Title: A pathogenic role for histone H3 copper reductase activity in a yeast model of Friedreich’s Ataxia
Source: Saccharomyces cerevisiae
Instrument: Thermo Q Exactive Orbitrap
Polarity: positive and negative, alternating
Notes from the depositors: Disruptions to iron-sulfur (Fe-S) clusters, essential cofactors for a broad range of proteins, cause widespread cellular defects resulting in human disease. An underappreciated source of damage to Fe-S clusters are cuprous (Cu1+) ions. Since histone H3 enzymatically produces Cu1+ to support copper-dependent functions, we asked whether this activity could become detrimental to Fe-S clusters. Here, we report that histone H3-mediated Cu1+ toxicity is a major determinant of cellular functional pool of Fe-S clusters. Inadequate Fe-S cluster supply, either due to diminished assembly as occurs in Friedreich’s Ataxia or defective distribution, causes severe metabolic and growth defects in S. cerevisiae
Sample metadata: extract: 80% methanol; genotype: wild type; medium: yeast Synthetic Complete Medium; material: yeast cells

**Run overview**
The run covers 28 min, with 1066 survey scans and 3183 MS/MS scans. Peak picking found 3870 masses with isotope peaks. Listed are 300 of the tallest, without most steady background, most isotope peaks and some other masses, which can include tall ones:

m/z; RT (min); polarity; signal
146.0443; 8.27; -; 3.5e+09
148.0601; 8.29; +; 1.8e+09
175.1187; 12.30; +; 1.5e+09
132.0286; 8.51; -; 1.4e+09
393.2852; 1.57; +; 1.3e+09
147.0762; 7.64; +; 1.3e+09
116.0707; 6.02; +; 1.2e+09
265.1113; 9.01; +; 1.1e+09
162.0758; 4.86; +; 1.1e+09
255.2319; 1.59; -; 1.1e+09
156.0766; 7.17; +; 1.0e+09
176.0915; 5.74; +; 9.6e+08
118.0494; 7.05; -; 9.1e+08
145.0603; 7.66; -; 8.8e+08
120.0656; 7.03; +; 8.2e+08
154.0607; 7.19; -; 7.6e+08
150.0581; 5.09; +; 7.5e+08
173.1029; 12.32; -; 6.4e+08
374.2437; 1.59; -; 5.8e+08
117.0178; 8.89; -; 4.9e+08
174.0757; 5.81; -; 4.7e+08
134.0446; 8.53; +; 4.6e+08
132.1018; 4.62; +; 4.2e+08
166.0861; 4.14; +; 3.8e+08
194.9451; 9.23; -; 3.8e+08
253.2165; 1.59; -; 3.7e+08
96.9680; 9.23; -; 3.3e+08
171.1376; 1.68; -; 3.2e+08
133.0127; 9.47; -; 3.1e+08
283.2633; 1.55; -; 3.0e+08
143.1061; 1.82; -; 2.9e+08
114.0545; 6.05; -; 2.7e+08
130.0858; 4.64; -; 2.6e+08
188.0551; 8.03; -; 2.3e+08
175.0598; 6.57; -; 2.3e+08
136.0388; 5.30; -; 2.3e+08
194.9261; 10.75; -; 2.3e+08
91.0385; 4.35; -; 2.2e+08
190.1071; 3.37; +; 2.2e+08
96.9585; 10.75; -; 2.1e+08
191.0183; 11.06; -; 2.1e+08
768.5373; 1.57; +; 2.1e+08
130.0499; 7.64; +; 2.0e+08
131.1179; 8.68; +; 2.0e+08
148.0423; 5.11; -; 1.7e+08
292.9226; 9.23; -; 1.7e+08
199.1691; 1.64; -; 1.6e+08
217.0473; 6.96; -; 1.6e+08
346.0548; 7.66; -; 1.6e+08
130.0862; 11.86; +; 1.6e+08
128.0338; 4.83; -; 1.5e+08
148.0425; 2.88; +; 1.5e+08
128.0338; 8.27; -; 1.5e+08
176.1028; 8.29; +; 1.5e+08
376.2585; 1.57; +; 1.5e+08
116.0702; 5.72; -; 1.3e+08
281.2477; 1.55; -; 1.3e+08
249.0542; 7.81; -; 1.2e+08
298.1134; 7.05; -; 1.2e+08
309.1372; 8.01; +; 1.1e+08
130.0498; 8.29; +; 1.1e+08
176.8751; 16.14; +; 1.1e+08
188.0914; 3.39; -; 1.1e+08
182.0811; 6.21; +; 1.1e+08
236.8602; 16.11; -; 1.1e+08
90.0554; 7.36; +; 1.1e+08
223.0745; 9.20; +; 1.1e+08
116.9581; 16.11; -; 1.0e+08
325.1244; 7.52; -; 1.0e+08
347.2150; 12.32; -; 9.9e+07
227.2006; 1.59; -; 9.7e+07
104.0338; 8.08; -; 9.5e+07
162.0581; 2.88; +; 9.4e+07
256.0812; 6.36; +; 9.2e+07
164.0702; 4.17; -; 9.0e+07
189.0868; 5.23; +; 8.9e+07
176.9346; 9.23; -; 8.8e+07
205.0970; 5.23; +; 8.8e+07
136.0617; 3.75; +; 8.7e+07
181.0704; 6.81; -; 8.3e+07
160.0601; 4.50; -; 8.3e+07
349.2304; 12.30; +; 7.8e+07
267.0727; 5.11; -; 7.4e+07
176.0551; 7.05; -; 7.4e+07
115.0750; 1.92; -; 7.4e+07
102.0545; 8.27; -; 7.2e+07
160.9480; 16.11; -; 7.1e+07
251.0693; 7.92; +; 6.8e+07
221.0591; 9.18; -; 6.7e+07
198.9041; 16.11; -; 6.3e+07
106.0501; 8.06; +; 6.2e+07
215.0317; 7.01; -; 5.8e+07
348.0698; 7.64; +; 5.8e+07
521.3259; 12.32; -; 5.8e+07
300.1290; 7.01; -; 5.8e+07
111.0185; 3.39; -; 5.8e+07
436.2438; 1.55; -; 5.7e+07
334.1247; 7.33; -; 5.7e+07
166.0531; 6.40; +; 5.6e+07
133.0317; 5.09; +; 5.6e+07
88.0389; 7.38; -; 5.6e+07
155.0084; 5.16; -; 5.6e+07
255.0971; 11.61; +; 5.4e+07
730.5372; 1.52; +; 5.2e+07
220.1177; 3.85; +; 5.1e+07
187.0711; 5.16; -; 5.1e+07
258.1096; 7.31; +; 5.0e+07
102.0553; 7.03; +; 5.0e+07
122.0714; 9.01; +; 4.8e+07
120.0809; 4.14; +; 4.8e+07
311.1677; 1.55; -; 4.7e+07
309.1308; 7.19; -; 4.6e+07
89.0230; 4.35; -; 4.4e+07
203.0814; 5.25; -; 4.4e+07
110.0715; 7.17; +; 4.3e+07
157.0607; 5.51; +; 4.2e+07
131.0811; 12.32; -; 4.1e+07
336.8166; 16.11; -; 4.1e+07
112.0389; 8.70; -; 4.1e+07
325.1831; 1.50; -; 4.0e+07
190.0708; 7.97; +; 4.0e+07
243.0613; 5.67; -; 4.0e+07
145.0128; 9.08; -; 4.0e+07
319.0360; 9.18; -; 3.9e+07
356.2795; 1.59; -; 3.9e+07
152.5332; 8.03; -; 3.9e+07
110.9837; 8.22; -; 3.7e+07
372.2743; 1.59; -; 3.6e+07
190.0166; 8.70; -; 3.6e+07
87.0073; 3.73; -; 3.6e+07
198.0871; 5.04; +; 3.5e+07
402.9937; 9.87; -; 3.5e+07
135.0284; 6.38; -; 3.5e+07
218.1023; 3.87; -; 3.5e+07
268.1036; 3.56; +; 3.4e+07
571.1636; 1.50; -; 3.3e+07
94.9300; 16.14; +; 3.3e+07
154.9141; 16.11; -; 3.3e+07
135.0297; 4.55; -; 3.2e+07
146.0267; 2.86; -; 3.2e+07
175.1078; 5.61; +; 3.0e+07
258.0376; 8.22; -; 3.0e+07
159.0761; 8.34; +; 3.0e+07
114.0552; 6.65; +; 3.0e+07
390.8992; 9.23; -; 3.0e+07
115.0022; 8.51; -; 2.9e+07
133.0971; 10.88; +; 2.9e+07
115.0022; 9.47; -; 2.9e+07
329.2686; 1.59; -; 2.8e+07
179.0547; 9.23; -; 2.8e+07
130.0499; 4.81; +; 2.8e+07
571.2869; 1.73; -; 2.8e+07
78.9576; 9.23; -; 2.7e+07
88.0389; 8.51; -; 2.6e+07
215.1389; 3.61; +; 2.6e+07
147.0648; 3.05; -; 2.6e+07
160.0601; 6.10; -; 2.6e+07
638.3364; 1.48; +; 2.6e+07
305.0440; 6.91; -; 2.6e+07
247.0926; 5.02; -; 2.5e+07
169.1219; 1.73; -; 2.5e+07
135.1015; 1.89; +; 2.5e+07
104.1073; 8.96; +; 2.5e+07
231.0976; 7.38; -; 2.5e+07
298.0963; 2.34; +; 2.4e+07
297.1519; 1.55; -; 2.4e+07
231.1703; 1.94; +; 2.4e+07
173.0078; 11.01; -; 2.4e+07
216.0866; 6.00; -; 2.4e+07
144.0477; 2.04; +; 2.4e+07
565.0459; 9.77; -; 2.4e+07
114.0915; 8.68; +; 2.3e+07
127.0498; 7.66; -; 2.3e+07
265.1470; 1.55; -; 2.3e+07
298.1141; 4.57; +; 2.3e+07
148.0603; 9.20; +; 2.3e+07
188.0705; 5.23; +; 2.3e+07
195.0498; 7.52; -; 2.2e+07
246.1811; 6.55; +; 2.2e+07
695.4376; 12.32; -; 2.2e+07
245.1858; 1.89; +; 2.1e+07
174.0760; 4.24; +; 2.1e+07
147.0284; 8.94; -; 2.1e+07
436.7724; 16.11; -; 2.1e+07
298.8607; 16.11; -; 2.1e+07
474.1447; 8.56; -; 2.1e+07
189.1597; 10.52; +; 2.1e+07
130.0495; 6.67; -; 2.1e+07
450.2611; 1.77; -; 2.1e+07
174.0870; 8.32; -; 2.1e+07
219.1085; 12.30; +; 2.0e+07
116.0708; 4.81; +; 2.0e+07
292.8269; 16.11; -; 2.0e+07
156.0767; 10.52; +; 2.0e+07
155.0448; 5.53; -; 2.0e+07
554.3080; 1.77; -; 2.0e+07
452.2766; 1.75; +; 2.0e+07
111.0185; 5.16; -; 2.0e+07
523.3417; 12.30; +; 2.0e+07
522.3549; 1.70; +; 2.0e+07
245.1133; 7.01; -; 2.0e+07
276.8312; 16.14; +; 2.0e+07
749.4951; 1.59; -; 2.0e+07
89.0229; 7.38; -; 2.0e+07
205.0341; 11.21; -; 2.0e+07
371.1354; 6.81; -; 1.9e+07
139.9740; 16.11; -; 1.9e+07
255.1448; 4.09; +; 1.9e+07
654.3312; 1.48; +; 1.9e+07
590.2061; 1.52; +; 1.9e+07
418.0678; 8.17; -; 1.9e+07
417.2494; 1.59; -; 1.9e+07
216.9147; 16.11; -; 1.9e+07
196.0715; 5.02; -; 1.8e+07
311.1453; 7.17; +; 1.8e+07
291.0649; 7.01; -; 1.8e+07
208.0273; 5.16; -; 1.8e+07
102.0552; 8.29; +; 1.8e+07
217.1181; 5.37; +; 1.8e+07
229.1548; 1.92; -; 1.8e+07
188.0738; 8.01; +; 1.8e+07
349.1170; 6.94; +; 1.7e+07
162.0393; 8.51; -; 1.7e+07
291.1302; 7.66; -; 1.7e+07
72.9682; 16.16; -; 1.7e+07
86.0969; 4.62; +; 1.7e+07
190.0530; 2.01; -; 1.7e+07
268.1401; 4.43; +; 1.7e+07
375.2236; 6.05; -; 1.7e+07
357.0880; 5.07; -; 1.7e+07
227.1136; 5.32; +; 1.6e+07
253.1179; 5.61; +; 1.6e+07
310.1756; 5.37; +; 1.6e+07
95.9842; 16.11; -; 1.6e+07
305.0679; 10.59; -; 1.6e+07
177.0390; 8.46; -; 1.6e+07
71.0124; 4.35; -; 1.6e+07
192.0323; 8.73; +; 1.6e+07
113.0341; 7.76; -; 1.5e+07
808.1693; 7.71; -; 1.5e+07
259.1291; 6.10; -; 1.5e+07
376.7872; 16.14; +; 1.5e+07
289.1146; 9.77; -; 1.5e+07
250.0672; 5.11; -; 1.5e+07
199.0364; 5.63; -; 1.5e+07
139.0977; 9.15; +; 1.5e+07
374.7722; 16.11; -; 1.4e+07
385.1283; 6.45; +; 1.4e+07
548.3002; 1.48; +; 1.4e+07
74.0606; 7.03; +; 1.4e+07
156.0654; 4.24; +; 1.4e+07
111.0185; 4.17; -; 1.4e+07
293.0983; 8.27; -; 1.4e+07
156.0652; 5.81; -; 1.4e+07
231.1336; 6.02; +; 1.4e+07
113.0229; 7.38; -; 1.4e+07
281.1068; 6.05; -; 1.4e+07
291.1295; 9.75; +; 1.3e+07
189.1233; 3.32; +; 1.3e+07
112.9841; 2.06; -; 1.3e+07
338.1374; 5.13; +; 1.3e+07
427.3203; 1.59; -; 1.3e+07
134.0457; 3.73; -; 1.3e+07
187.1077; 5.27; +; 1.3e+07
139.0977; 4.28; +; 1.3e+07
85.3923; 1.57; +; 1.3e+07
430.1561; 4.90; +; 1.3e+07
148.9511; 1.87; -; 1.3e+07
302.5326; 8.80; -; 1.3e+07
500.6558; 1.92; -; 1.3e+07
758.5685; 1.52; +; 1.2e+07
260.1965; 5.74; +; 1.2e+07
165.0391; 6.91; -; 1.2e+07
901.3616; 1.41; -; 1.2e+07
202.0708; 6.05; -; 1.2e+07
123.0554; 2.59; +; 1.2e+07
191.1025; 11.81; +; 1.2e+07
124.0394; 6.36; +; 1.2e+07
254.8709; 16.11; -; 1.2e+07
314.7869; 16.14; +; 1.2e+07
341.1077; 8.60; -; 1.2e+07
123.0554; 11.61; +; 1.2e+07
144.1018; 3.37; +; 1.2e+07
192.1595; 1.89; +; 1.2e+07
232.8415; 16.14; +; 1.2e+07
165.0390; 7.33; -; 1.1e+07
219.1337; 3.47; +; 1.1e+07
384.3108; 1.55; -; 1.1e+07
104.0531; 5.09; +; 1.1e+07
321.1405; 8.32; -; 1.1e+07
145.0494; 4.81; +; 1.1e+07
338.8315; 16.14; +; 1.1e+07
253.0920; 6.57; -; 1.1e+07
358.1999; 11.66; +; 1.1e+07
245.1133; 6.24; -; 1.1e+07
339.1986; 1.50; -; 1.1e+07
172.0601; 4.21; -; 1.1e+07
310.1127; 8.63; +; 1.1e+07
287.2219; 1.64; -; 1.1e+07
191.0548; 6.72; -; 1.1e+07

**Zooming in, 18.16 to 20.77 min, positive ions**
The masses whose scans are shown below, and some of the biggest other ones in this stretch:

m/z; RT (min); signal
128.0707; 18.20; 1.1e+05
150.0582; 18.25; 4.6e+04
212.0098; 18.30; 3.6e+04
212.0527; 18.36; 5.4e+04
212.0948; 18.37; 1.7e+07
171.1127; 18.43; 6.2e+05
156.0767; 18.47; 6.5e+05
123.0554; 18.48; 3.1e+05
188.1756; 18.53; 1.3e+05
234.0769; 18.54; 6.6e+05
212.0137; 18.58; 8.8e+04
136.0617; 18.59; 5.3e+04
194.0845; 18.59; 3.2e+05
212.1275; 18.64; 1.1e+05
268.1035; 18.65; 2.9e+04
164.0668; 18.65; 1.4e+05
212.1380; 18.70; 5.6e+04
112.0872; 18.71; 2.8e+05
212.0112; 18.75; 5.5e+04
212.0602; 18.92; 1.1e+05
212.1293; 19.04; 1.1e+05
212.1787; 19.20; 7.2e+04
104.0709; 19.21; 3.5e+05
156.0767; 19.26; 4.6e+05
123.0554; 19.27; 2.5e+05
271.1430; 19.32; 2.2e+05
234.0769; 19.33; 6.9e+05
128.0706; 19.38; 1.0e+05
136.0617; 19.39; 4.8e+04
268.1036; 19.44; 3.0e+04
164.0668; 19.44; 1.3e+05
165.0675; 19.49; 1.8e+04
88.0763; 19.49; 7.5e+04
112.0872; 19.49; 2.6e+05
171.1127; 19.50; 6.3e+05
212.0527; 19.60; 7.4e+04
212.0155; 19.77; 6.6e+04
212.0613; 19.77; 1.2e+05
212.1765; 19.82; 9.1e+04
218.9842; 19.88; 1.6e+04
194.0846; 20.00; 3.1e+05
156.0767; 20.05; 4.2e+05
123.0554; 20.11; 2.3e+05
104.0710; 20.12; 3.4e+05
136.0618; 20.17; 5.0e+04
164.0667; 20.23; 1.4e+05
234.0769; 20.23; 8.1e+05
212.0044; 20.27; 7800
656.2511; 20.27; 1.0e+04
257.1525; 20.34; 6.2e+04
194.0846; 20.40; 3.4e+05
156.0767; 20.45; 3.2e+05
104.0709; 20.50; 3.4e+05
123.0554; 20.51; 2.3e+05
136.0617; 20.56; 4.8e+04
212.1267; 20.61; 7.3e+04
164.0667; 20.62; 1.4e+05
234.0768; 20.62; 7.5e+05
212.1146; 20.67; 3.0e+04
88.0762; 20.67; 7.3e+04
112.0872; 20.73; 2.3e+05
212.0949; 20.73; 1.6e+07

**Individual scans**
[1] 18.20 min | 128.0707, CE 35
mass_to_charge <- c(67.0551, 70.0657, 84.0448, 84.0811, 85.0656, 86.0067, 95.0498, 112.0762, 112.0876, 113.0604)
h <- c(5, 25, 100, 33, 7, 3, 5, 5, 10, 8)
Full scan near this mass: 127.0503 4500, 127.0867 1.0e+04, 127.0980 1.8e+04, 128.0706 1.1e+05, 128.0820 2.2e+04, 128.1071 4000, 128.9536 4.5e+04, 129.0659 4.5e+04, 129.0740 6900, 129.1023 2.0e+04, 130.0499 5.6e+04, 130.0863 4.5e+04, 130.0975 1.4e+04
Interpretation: Composition C6H10NO2+; not identified further.
Annotated peaks: 67.0551 C5H7+ | 70.0657 C4H8N+ | 84.0448 C4H6NO+ | 84.0811 C5H10N+ | 85.0656 C5H9O+

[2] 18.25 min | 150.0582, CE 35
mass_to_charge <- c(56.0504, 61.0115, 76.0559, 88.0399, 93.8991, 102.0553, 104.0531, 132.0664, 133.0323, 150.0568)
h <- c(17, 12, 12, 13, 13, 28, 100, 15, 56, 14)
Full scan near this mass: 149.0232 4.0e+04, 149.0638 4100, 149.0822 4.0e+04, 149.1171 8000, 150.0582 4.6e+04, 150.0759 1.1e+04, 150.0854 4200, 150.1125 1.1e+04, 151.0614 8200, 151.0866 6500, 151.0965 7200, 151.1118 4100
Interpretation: Level 3: C5H11NO2S | [M+H]+ | Methionine or isomer | CSCCC(N)C(=O)O. Class: Organic acids and derivatives > Carboxylic acids and derivatives.
Annotated peaks: 56.0504 C3H6N+ | 61.0115 C2H5S+ | 102.0553 C4H8NO2+ | 104.0531 C4H10NS+ | 133.0323 C5H9O2S+ | 150.0568 precursor

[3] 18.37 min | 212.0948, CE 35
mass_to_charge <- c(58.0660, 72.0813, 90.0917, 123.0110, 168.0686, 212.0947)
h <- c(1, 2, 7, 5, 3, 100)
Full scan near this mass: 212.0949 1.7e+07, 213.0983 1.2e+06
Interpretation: Composition C7H18NO4S+; not identified further. Likely class: Organic sulfonic acids and derivatives.
Annotated peaks: 58.0660 C3H8N+ | 72.0813 C4H10N+ | 90.0917 C4H12NO+ | 123.0110 C3H7O3S+ | 168.0686 C5H14NO3S+ | 212.0947 precursor

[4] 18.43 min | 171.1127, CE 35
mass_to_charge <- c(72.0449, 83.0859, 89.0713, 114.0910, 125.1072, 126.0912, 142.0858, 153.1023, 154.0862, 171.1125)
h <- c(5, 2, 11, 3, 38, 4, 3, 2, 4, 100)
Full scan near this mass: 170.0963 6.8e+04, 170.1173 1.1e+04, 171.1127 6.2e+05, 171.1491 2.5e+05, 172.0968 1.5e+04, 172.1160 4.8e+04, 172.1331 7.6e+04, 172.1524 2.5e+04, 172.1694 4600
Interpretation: Composition C8H15N2O2+; not identified further.
Annotated peaks: 72.0449 C3H6NO+ | 83.0859 C6H11+ | 89.0713 C3H9N2O+ | 114.0910 C6H12NO+ | 125.1072 C7H13N2+ | 126.0912 C7H12NO+ | 142.0858 C7H12NO2+ | 153.1023 C8H13N2O+ | 154.0862 C8H12NO2+ | 171.1125 precursor

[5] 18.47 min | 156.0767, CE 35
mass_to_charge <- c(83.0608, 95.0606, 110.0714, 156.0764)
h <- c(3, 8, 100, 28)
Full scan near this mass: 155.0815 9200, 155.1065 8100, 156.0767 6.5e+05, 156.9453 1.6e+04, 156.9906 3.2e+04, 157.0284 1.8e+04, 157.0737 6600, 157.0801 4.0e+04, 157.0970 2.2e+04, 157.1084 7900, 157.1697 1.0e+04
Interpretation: Likely histidine, NC(Cc1c[nH]cn1)C(=O)O or a close isomer (C6H9N3O2, [M+H]+). Likely class: Carboxylic acids and derivatives.
Possible structures for C6H9N3O2 [M+H]+ (probability): histidine, NC(Cc1c[nH]cn1)C(=O)O (0.49) | not listed (0.51)
Annotated peaks: 95.0606 C5H7N2+ | 110.0714 C5H8N3+ | 156.0764 precursor

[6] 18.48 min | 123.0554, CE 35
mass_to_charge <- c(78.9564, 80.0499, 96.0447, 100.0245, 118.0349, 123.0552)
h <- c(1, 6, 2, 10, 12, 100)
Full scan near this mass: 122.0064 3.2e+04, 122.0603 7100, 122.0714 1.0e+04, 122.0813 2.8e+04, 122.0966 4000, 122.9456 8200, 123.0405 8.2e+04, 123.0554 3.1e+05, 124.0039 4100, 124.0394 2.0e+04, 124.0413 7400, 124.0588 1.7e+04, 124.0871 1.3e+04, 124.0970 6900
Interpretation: Tentative composition C6H7N2O+.

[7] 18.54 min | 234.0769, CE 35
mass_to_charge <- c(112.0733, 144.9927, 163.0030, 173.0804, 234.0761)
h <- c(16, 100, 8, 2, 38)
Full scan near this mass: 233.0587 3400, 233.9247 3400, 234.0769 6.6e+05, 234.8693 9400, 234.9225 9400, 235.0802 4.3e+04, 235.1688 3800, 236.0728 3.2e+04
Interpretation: Ion C7H17NNaO4S+, likely [M+Na]+ of C7H17NO4S; structure open. Likely class: Organic sulfonic acids and derivatives.
Possible structures for C7H17NO4S [M+Na]+ (probability): C[N+](C)(CCO)CCCS(=O)(=O)[O-] (0.32) | not listed (0.68)
Annotated peaks: 112.0733 C4H11NNaO+ | 144.9927 C3H6NaO3S+ | 163.0030 C3H8NaO4S+ | 234.0761 precursor

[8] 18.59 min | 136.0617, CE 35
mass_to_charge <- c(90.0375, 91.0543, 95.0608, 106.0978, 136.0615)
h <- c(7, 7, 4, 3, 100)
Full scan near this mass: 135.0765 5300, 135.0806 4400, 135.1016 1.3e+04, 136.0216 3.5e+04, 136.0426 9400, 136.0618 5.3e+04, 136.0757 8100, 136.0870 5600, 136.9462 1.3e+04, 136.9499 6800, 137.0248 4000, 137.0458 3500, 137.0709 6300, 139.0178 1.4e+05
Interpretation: Tentative composition C5H6N5+. A better scan would help confirm this. The spectrum may be mixed.

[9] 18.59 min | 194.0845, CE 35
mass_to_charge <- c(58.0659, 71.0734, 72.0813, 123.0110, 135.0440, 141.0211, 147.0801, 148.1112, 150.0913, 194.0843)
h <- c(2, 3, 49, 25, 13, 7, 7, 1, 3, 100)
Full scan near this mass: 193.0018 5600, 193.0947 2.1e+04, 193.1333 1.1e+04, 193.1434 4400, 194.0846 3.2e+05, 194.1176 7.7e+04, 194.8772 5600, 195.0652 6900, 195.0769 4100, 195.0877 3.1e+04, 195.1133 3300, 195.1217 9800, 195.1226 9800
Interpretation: Tentatively 3-[2-hydroxypropyl(methyl)amino]propane-1-sulfonic acid, CC(O)CN(C)CCCS(=O)(=O)O or a related isomer (C7H17NO4S, [M+H-H2O]+).
Possible structures for C7H17NO4S [M+H-H2O]+ (probability): 3-[2-hydroxypropyl(methyl)amino]propane-1-sulfonic acid, CC(O)CN(C)CCCS(=O)(=O)O (0.27) | C[N+](C)(CCO)CCCS(=O)(=O)[O-] (0.03) | not listed (0.70)
Annotated peaks: 72.0813 C4H10N+ | 123.0110 C3H7O3S+ | 194.0843 precursor

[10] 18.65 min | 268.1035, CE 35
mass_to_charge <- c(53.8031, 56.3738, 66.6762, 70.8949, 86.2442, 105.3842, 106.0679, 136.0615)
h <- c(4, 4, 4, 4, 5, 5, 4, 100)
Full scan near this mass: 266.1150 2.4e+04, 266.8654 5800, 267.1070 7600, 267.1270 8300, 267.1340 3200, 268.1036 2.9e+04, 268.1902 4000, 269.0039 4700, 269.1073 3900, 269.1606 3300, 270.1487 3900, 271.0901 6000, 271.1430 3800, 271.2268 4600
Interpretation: Composition C10H14N5O4+; not identified further.
Possible structures for C10H13N5O4 [M+H]+ (probability): Adenosine, Nc1ncnc2c1ncn2C1OC(CO)C(O)C1O (0.27) | not listed (0.73)
Annotated peaks: 136.0615 C5H6N5+

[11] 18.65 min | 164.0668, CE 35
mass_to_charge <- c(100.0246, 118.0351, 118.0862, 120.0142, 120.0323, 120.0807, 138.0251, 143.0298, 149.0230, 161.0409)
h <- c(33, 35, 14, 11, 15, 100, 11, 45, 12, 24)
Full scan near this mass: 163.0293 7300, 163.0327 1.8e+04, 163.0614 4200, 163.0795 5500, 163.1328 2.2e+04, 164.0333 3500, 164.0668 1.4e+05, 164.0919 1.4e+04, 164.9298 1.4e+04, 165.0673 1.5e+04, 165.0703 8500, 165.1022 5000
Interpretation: Not annotated.

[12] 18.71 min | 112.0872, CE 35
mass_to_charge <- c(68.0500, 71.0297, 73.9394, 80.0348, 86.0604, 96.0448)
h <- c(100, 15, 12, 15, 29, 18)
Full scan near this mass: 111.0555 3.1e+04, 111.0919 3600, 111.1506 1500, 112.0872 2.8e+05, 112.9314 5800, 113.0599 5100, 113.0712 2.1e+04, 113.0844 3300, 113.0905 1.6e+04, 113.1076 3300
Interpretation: Ion C5H10N3+, likely [M+H]+ of C5H9N3; structure open.
Possible structures for C5H9N3 [M+H]+ (probability): Histamine, NCCc1c[nH]cn1 (0.23) | not listed (0.77)
Annotated peaks: 68.0500 C4H6N+

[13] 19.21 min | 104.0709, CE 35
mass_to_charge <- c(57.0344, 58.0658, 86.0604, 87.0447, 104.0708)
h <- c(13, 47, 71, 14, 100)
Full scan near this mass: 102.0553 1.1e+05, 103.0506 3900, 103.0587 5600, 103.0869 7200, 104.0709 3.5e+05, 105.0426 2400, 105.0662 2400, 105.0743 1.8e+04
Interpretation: Tentatively 3-aminoisobutanoic acid, CC(CN)C(=O)O (C4H9NO2, [M+H]+).
Possible structures for C4H9NO2 [M+H]+ (probability): 3-aminoisobutanoic acid, CC(CN)C(=O)O (0.68) | not listed (0.32)
Annotated peaks: 57.0344 C3H5O+ | 58.0658 C3H8N+ | 86.0604 C4H8NO+ | 87.0447 C4H7O2+ | 104.0708 precursor

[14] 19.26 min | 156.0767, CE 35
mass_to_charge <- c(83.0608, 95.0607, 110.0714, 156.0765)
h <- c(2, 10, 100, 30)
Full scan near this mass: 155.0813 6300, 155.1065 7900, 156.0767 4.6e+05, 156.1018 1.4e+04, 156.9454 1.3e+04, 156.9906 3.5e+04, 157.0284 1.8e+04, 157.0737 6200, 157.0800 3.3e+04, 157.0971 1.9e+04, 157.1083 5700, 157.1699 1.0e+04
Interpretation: Likely histidine, NC(Cc1c[nH]cn1)C(=O)O or a close isomer (C6H9N3O2, [M+H]+). Likely class: Carboxylic acids and derivatives.
Possible structures for C6H9N3O2 [M+H]+ (probability): histidine, NC(Cc1c[nH]cn1)C(=O)O (0.49) | not listed (0.51)
Annotated peaks: 95.0607 C5H7N2+ | 110.0714 C5H8N3+ | 156.0765 precursor

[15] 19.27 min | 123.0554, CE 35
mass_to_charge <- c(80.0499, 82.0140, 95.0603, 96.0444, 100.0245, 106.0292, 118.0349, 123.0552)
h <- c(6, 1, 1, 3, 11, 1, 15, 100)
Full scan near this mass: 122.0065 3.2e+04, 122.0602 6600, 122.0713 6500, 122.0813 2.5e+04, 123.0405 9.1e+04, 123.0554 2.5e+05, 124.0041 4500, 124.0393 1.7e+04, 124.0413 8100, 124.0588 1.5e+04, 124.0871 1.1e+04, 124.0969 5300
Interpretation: Tentative composition C6H7N2O+.

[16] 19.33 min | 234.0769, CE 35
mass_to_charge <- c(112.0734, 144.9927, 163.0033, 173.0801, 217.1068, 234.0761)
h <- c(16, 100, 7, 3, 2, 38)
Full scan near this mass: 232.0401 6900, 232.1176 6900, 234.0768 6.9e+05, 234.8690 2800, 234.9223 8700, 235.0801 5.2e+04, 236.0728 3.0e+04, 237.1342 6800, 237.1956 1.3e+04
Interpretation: Ion C7H17NNaO4S+, likely [M+Na]+ of C7H17NO4S; structure open. Likely class: Organic sulfonic acids and derivatives.
Possible structures for C7H17NO4S [M+Na]+ (probability): C[N+](C)(CCO)CCCS(=O)(=O)[O-] (0.32) | not listed (0.68)
Annotated peaks: 112.0734 C4H11NNaO+ | 144.9927 C3H6NaO3S+ | 163.0033 C3H8NaO4S+ | 234.0761 precursor

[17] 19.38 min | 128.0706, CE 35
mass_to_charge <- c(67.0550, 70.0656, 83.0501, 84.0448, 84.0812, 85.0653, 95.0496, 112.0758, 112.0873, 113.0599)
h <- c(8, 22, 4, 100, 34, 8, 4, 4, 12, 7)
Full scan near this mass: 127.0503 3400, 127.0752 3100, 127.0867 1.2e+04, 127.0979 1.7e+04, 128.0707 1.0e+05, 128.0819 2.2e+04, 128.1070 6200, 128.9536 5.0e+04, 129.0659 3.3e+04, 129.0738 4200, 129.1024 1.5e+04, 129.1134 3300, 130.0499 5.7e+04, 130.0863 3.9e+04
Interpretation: Composition C6H10NO2+; not identified further.
Annotated peaks: 67.0550 C5H7+ | 70.0656 C4H8N+ | 84.0448 C4H6NO+ | 84.0812 C5H10N+ | 85.0653 C5H9O+

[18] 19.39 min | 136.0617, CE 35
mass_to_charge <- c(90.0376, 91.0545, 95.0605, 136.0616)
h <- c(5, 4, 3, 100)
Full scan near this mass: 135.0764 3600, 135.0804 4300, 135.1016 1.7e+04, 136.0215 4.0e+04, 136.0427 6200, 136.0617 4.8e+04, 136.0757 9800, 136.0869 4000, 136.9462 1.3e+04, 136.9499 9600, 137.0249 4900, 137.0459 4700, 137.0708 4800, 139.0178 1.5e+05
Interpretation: Tentative composition C5H6N5+. A better scan would help confirm this. The spectrum may be mixed.

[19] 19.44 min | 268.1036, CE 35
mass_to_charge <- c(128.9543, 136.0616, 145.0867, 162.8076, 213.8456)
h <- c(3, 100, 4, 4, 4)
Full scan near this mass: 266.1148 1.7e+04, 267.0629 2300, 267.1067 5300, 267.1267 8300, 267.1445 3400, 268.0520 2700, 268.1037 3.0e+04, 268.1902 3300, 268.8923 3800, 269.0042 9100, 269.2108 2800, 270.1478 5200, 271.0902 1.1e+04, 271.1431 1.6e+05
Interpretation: Ion C10H14N5O4+, likely [M+H]+ of C10H13N5O4; structure open.
Possible structures for C10H13N5O4 [M+H]+ (probability): Adenosine, Nc1ncnc2c1ncn2C1OC(CO)C(O)C1O (0.27) | 2-(hydroxymethyl)-5-(2-imino-1H-purin-9-yl)oxolane-3,4-diol, N=c1nc2c(c[nH]1)ncn2C1OC(CO)C(O)C1O (0.04) | not listed (0.69)
Annotated peaks: 136.0616 C5H6N5+

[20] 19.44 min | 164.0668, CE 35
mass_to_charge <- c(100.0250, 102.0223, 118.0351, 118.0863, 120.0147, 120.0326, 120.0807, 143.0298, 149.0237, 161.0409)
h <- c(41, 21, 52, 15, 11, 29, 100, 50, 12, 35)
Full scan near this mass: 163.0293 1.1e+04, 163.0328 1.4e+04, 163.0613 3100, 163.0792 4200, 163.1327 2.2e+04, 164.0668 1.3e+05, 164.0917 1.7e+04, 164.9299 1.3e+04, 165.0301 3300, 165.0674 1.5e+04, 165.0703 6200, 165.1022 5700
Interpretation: No confident match or formula.

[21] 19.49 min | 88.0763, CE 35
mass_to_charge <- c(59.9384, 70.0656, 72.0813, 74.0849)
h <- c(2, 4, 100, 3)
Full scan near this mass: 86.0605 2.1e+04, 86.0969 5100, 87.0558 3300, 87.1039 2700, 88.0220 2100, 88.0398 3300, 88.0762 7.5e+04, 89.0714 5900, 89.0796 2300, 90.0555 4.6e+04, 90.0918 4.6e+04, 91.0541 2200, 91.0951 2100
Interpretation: Tentative composition C4H10NO+.

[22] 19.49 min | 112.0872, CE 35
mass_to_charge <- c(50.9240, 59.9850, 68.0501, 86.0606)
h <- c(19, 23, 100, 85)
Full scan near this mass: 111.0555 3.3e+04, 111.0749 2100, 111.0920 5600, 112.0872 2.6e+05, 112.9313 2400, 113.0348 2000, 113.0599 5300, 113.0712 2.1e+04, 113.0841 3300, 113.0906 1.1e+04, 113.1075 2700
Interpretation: Tentative composition C5H10N3+. Much of the strong signal is not assigned to this ion.

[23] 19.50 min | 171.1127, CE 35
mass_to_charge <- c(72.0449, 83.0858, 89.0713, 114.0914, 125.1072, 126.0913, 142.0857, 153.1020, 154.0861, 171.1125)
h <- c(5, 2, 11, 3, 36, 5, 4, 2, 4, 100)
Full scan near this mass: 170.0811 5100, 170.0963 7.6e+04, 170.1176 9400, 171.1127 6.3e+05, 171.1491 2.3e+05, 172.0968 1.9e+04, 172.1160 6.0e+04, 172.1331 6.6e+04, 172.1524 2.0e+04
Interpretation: Composition C8H15N2O2+; not identified further.
Annotated peaks: 72.0449 C3H6NO+ | 83.0858 C6H11+ | 89.0713 C3H9N2O+ | 114.0914 C6H12NO+ | 125.1072 C7H13N2+ | 126.0913 C7H12NO+ | 142.0857 C7H12NO2+ | 153.1020 C8H13N2O+ | 154.0861 C8H12NO2+ | 171.1125 precursor

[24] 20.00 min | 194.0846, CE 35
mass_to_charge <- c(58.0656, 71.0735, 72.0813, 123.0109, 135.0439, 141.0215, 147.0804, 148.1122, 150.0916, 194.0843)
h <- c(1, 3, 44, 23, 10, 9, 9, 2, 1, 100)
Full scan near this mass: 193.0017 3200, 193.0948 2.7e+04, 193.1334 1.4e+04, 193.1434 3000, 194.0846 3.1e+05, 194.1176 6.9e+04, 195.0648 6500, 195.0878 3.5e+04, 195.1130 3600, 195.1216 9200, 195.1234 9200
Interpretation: Tentatively 3-[2-hydroxypropyl(methyl)amino]propane-1-sulfonic acid, CC(O)CN(C)CCCS(=O)(=O)O or a related isomer (C7H17NO4S, [M+H-H2O]+).
Possible structures for C7H17NO4S [M+H-H2O]+ (probability): 3-[2-hydroxypropyl(methyl)amino]propane-1-sulfonic acid, CC(O)CN(C)CCCS(=O)(=O)O (0.27) | C[N+](C)(CCO)CCCS(=O)(=O)[O-] (0.03) | not listed (0.70)
Annotated peaks: 72.0813 C4H10N+ | 123.0109 C3H7O3S+ | 194.0843 precursor

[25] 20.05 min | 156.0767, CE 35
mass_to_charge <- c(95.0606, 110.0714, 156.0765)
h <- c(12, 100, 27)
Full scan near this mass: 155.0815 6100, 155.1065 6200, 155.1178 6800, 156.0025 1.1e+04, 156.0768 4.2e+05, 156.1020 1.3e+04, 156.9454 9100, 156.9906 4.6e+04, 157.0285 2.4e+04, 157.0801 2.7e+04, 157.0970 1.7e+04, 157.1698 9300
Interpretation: Likely histidine, NC(Cc1c[nH]cn1)C(=O)O or a close isomer (C6H9N3O2, [M+H]+). Likely class: Carboxylic acids and derivatives.
Possible structures for C6H9N3O2 [M+H]+ (probability): histidine, NC(Cc1c[nH]cn1)C(=O)O (0.49) | not listed (0.51)
Annotated peaks: 95.0606 C5H7N2+ | 110.0714 C5H8N3+ | 156.0765 precursor

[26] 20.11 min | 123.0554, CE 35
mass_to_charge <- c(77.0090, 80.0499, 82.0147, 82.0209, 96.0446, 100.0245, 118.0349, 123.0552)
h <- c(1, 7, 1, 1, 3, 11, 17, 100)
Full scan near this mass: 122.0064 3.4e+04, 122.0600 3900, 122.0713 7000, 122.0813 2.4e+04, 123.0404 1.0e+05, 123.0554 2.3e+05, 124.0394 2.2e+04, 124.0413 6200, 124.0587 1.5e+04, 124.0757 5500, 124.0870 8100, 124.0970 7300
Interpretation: Tentative composition C6H7N2O+.

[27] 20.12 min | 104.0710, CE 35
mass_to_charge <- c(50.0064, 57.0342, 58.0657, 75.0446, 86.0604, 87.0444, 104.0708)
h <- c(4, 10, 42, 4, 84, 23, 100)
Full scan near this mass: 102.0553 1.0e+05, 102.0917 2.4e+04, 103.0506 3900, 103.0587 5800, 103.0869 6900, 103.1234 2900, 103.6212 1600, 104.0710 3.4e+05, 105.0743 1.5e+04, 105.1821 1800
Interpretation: Tentatively 3-aminoisobutanoic acid, CC(CN)C(=O)O or a related isomer (C4H9NO2, [M+H]+).
Possible structures for C4H9NO2 [M+H]+ (probability): 3-aminoisobutanoic acid, CC(CN)C(=O)O (0.39) | not listed (0.61)
Annotated peaks: 57.0342 C3H5O+ | 58.0657 C3H8N+ | 75.0446 C3H7O2+ | 86.0604 C4H8NO+ | 87.0444 C4H7O2+ | 104.0708 precursor

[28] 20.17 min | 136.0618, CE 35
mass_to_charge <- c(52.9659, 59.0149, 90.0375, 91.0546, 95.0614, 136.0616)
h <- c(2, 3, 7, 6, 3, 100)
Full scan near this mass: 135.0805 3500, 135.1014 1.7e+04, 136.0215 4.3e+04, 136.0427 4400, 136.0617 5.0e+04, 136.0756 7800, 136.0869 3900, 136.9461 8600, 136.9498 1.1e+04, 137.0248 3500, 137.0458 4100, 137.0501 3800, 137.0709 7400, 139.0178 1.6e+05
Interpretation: Tentative composition C5H6N5+. The spectrum may be mixed.

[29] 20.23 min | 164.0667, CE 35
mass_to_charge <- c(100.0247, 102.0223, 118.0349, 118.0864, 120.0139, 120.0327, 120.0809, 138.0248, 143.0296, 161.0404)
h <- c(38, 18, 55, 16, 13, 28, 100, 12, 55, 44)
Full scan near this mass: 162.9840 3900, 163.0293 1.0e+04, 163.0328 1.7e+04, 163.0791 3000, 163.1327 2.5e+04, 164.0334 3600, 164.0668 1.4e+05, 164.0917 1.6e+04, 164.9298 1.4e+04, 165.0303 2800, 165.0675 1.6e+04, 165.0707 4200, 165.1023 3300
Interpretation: Not annotated.

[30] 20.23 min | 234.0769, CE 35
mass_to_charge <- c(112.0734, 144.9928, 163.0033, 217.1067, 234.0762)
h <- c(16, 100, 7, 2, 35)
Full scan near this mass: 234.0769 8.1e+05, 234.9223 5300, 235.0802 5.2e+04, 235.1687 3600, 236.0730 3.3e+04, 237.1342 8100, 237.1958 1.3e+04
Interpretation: Ion C7H17NNaO4S+, likely [M+Na]+ of C7H17NO4S; structure open. Likely class: Organic sulfonic acids and derivatives.
Possible structures for C7H17NO4S [M+Na]+ (probability): C[N+](C)(CCO)CCCS(=O)(=O)[O-] (0.33) | not listed (0.67)
Annotated peaks: 112.0734 C4H11NNaO+ | 144.9928 C3H6NaO3S+ | 163.0033 C3H8NaO4S+ | 234.0762 precursor

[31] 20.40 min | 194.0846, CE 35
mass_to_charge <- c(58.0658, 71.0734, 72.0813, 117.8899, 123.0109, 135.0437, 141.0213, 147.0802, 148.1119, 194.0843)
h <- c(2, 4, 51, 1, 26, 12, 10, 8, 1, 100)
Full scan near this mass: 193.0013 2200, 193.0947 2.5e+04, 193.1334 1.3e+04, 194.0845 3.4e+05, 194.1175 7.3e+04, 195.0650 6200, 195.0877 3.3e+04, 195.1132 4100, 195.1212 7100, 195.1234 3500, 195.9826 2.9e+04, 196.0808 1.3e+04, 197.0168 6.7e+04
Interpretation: Tentatively 3-[2-hydroxypropyl(methyl)amino]propane-1-sulfonic acid, CC(O)CN(C)CCCS(=O)(=O)O or a related isomer (C7H17NO4S, [M+H-H2O]+).
Possible structures for C7H17NO4S [M+H-H2O]+ (probability): 3-[2-hydroxypropyl(methyl)amino]propane-1-sulfonic acid, CC(O)CN(C)CCCS(=O)(=O)O (0.27) | C[N+](C)(CCO)CCCS(=O)(=O)[O-] (0.03) | not listed (0.70)
Annotated peaks: 72.0813 C4H10N+ | 123.0109 C3H7O3S+ | 194.0843 precursor

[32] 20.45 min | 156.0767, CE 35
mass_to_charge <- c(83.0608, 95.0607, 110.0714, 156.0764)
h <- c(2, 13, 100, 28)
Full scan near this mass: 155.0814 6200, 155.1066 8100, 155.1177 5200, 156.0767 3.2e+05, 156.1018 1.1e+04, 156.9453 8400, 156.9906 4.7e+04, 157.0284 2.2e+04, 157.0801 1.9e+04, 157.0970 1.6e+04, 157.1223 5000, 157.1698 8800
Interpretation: Likely histidine, NC(Cc1c[nH]cn1)C(=O)O or a close isomer (C6H9N3O2, [M+H]+). Likely class: Carboxylic acids and derivatives.
Possible structures for C6H9N3O2 [M+H]+ (probability): histidine, NC(Cc1c[nH]cn1)C(=O)O (0.49) | not listed (0.51)
Annotated peaks: 95.0607 C5H7N2+ | 110.0714 C5H8N3+ | 156.0764 precursor

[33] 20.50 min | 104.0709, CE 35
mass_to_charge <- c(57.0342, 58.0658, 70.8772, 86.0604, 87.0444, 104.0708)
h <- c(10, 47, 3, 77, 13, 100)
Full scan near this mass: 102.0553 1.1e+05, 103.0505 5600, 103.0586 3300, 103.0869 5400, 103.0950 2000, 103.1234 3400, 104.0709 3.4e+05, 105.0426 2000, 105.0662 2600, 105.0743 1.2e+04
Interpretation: Tentatively 3-aminoisobutanoic acid, CC(CN)C(=O)O (C4H9NO2, [M+H]+).
Possible structures for C4H9NO2 [M+H]+ (probability): 3-aminoisobutanoic acid, CC(CN)C(=O)O (0.68) | not listed (0.32)
Annotated peaks: 57.0342 C3H5O+ | 58.0658 C3H8N+ | 86.0604 C4H8NO+ | 87.0444 C4H7O2+ | 104.0708 precursor

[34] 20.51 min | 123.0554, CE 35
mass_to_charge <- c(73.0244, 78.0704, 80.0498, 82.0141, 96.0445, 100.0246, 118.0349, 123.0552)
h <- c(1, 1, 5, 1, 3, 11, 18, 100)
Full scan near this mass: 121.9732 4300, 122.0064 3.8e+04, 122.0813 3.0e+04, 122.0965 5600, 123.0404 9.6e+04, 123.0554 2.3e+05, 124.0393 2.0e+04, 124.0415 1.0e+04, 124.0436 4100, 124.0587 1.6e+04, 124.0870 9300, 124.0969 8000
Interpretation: Tentative composition C6H7N2O+.

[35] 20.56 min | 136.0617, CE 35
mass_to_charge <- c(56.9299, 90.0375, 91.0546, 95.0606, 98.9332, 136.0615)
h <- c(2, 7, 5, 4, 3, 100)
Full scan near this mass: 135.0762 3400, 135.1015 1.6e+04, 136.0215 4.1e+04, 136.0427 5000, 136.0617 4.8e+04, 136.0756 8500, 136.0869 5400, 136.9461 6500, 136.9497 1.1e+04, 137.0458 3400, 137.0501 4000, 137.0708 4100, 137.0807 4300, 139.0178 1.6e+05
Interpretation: Tentative composition C5H6N5+. The spectrum may be mixed.

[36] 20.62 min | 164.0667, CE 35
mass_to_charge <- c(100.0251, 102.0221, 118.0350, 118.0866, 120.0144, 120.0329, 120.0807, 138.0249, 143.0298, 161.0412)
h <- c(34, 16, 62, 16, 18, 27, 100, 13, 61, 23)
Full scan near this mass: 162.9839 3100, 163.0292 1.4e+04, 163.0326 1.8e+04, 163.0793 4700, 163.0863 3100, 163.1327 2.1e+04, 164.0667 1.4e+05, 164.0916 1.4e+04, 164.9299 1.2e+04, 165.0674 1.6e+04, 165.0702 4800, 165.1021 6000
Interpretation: Unknown.

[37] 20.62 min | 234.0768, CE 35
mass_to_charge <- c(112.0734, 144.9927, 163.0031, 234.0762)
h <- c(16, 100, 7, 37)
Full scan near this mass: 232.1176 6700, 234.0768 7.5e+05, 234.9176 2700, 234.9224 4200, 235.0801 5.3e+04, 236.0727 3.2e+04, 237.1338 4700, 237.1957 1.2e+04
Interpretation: Ion C7H17NNaO4S+, likely [M+Na]+ of C7H17NO4S; structure open. Likely class: Organic sulfonic acids and derivatives.
Possible structures for C7H17NO4S [M+Na]+ (probability): C[N+](C)(CCO)CCCS(=O)(=O)[O-] (0.33) | not listed (0.67)
Annotated peaks: 112.0734 C4H11NNaO+ | 144.9927 C3H6NaO3S+ | 163.0031 C3H8NaO4S+ | 234.0762 precursor

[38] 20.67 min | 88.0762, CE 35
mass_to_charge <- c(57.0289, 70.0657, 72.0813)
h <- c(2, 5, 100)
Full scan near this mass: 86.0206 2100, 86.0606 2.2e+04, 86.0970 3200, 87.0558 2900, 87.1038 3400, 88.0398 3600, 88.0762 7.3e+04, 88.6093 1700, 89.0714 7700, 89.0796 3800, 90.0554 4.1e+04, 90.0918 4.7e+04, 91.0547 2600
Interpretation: Tentative composition C4H10NO+.

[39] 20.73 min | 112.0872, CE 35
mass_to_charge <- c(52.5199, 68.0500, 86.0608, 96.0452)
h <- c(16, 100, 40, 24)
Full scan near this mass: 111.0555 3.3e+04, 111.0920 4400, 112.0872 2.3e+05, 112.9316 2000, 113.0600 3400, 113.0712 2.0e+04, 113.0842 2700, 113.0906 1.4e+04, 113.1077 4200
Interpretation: Ion C5H10N3+, likely [M+H]+ of C5H9N3; structure open.
Possible structures for C5H9N3 [M+H]+ (probability): Histamine, NCCc1c[nH]cn1 (0.24) | not listed (0.76)
Annotated peaks: 68.0500 C4H6N+

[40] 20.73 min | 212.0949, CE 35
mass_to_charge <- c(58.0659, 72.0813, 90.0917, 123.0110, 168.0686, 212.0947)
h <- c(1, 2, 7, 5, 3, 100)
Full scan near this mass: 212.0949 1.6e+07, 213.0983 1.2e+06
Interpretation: Composition C7H18NO4S+; not identified further. Likely class: Organic sulfonic acids and derivatives.
Annotated peaks: 58.0659 C3H8N+ | 72.0813 C4H10N+ | 90.0917 C4H12NO+ | 123.0110 C3H7O3S+ | 168.0686 C5H14NO3S+ | 212.0947 precursor

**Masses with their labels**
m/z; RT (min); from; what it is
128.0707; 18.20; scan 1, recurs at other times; C6H10NO2+ (perhaps background, or a peak's tail)
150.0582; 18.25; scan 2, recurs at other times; tentatively Methionine or an isomer, C5H11NO2S [M+H]+ (perhaps background, or a peak's tail)
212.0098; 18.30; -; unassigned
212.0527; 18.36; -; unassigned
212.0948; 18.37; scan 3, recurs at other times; C7H18NO4S+ (perhaps background, or a peak's tail)
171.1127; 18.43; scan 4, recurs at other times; C8H15N2O2+ (perhaps background, or a peak's tail)
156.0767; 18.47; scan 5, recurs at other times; likely histidine or an isomer, C6H9N3O2 [M+H]+ (perhaps background, or a peak's tail)
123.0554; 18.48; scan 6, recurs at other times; tentatively C6H7N2O+ (perhaps background, or a peak's tail)
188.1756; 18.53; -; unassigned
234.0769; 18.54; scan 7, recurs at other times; probably C7H17NO4S [M+Na]+ (perhaps background, or a peak's tail)
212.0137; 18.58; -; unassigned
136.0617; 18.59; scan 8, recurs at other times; tentatively C5H6N5+ (the spectrum may be mixed) (perhaps background, or a peak's tail)
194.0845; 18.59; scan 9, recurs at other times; tentatively 3-[2-hydroxypropyl(methyl)amino]propane-1-sulfonic acid or an isomer, C7H17NO4S [M+H-H2O]+, usually a lab contaminant (perhaps background, or a peak's tail)
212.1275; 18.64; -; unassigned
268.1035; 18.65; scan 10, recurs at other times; C10H14N5O4+ (perhaps background, or a peak's tail)
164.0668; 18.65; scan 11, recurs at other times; unassigned (perhaps background, or a peak's tail)
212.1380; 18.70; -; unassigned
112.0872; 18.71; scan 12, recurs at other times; probably C5H9N3 [M+H]+ (perhaps background, or a peak's tail)
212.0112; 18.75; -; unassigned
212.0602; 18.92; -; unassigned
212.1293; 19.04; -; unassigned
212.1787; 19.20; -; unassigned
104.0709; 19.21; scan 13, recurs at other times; tentatively 3-aminoisobutanoic acid, C4H9NO2 [M+H]+ (perhaps background, or a peak's tail)
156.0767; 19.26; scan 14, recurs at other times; likely histidine or an isomer, C6H9N3O2 [M+H]+ (perhaps background, or a peak's tail)
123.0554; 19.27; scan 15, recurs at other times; tentatively C6H7N2O+ (perhaps background, or a peak's tail)
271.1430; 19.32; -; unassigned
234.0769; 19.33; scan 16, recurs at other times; probably C7H17NO4S [M+Na]+ (perhaps background, or a peak's tail)
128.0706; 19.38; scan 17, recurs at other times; C6H10NO2+ (perhaps background, or a peak's tail)
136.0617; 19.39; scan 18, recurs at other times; tentatively C5H6N5+ (the spectrum may be mixed) (perhaps background, or a peak's tail)
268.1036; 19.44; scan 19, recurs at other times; probably C10H13N5O4 [M+H]+ (perhaps background, or a peak's tail)
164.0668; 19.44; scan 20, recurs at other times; unassigned (perhaps background, or a peak's tail)
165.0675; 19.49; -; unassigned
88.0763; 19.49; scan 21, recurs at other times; tentatively C4H10NO+ (perhaps background, or a peak's tail)
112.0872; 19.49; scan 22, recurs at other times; tentatively C5H10N3+ (the spectrum may be mixed) (perhaps background, or a peak's tail)
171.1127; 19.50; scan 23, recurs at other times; C8H15N2O2+ (perhaps background, or a peak's tail)
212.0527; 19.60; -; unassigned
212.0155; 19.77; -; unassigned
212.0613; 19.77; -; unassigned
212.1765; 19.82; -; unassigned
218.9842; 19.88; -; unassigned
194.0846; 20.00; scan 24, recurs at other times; tentatively 3-[2-hydroxypropyl(methyl)amino]propane-1-sulfonic acid or an isomer, C7H17NO4S [M+H-H2O]+, usually a lab contaminant (perhaps background, or a peak's tail)
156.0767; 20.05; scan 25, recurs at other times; likely histidine or an isomer, C6H9N3O2 [M+H]+ (perhaps background, or a peak's tail)
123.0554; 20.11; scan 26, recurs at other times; tentatively C6H7N2O+ (perhaps background, or a peak's tail)
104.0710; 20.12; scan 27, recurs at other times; tentatively 3-aminoisobutanoic acid or an isomer, C4H9NO2 [M+H]+ (perhaps background, or a peak's tail)
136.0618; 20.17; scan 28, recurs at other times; tentatively C5H6N5+ (the spectrum may be mixed) (perhaps background, or a peak's tail)
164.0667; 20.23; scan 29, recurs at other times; unassigned (perhaps background, or a peak's tail)
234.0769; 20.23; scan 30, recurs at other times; probably C7H17NO4S [M+Na]+ (perhaps background, or a peak's tail)
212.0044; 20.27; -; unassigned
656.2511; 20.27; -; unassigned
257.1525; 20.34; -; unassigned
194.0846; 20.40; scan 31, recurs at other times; tentatively 3-[2-hydroxypropyl(methyl)amino]propane-1-sulfonic acid or an isomer, C7H17NO4S [M+H-H2O]+, usually a lab contaminant (perhaps background, or a peak's tail)
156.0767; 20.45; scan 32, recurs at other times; likely histidine or an isomer, C6H9N3O2 [M+H]+ (perhaps background, or a peak's tail)
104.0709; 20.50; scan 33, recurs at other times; tentatively 3-aminoisobutanoic acid, C4H9NO2 [M+H]+ (perhaps background, or a peak's tail)
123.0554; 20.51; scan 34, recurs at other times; tentatively C6H7N2O+ (perhaps background, or a peak's tail)
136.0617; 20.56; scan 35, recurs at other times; tentatively C5H6N5+ (the spectrum may be mixed) (perhaps background, or a peak's tail)
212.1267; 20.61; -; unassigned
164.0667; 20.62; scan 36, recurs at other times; unassigned (perhaps background, or a peak's tail)
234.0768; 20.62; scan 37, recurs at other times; probably C7H17NO4S [M+Na]+ (perhaps background, or a peak's tail)
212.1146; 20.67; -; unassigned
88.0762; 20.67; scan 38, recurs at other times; tentatively C4H10NO+ (perhaps background, or a peak's tail)
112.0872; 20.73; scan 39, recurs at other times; probably C5H9N3 [M+H]+ (perhaps background, or a peak's tail)
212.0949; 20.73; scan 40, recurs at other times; C7H18NO4S+ (perhaps background, or a peak's tail)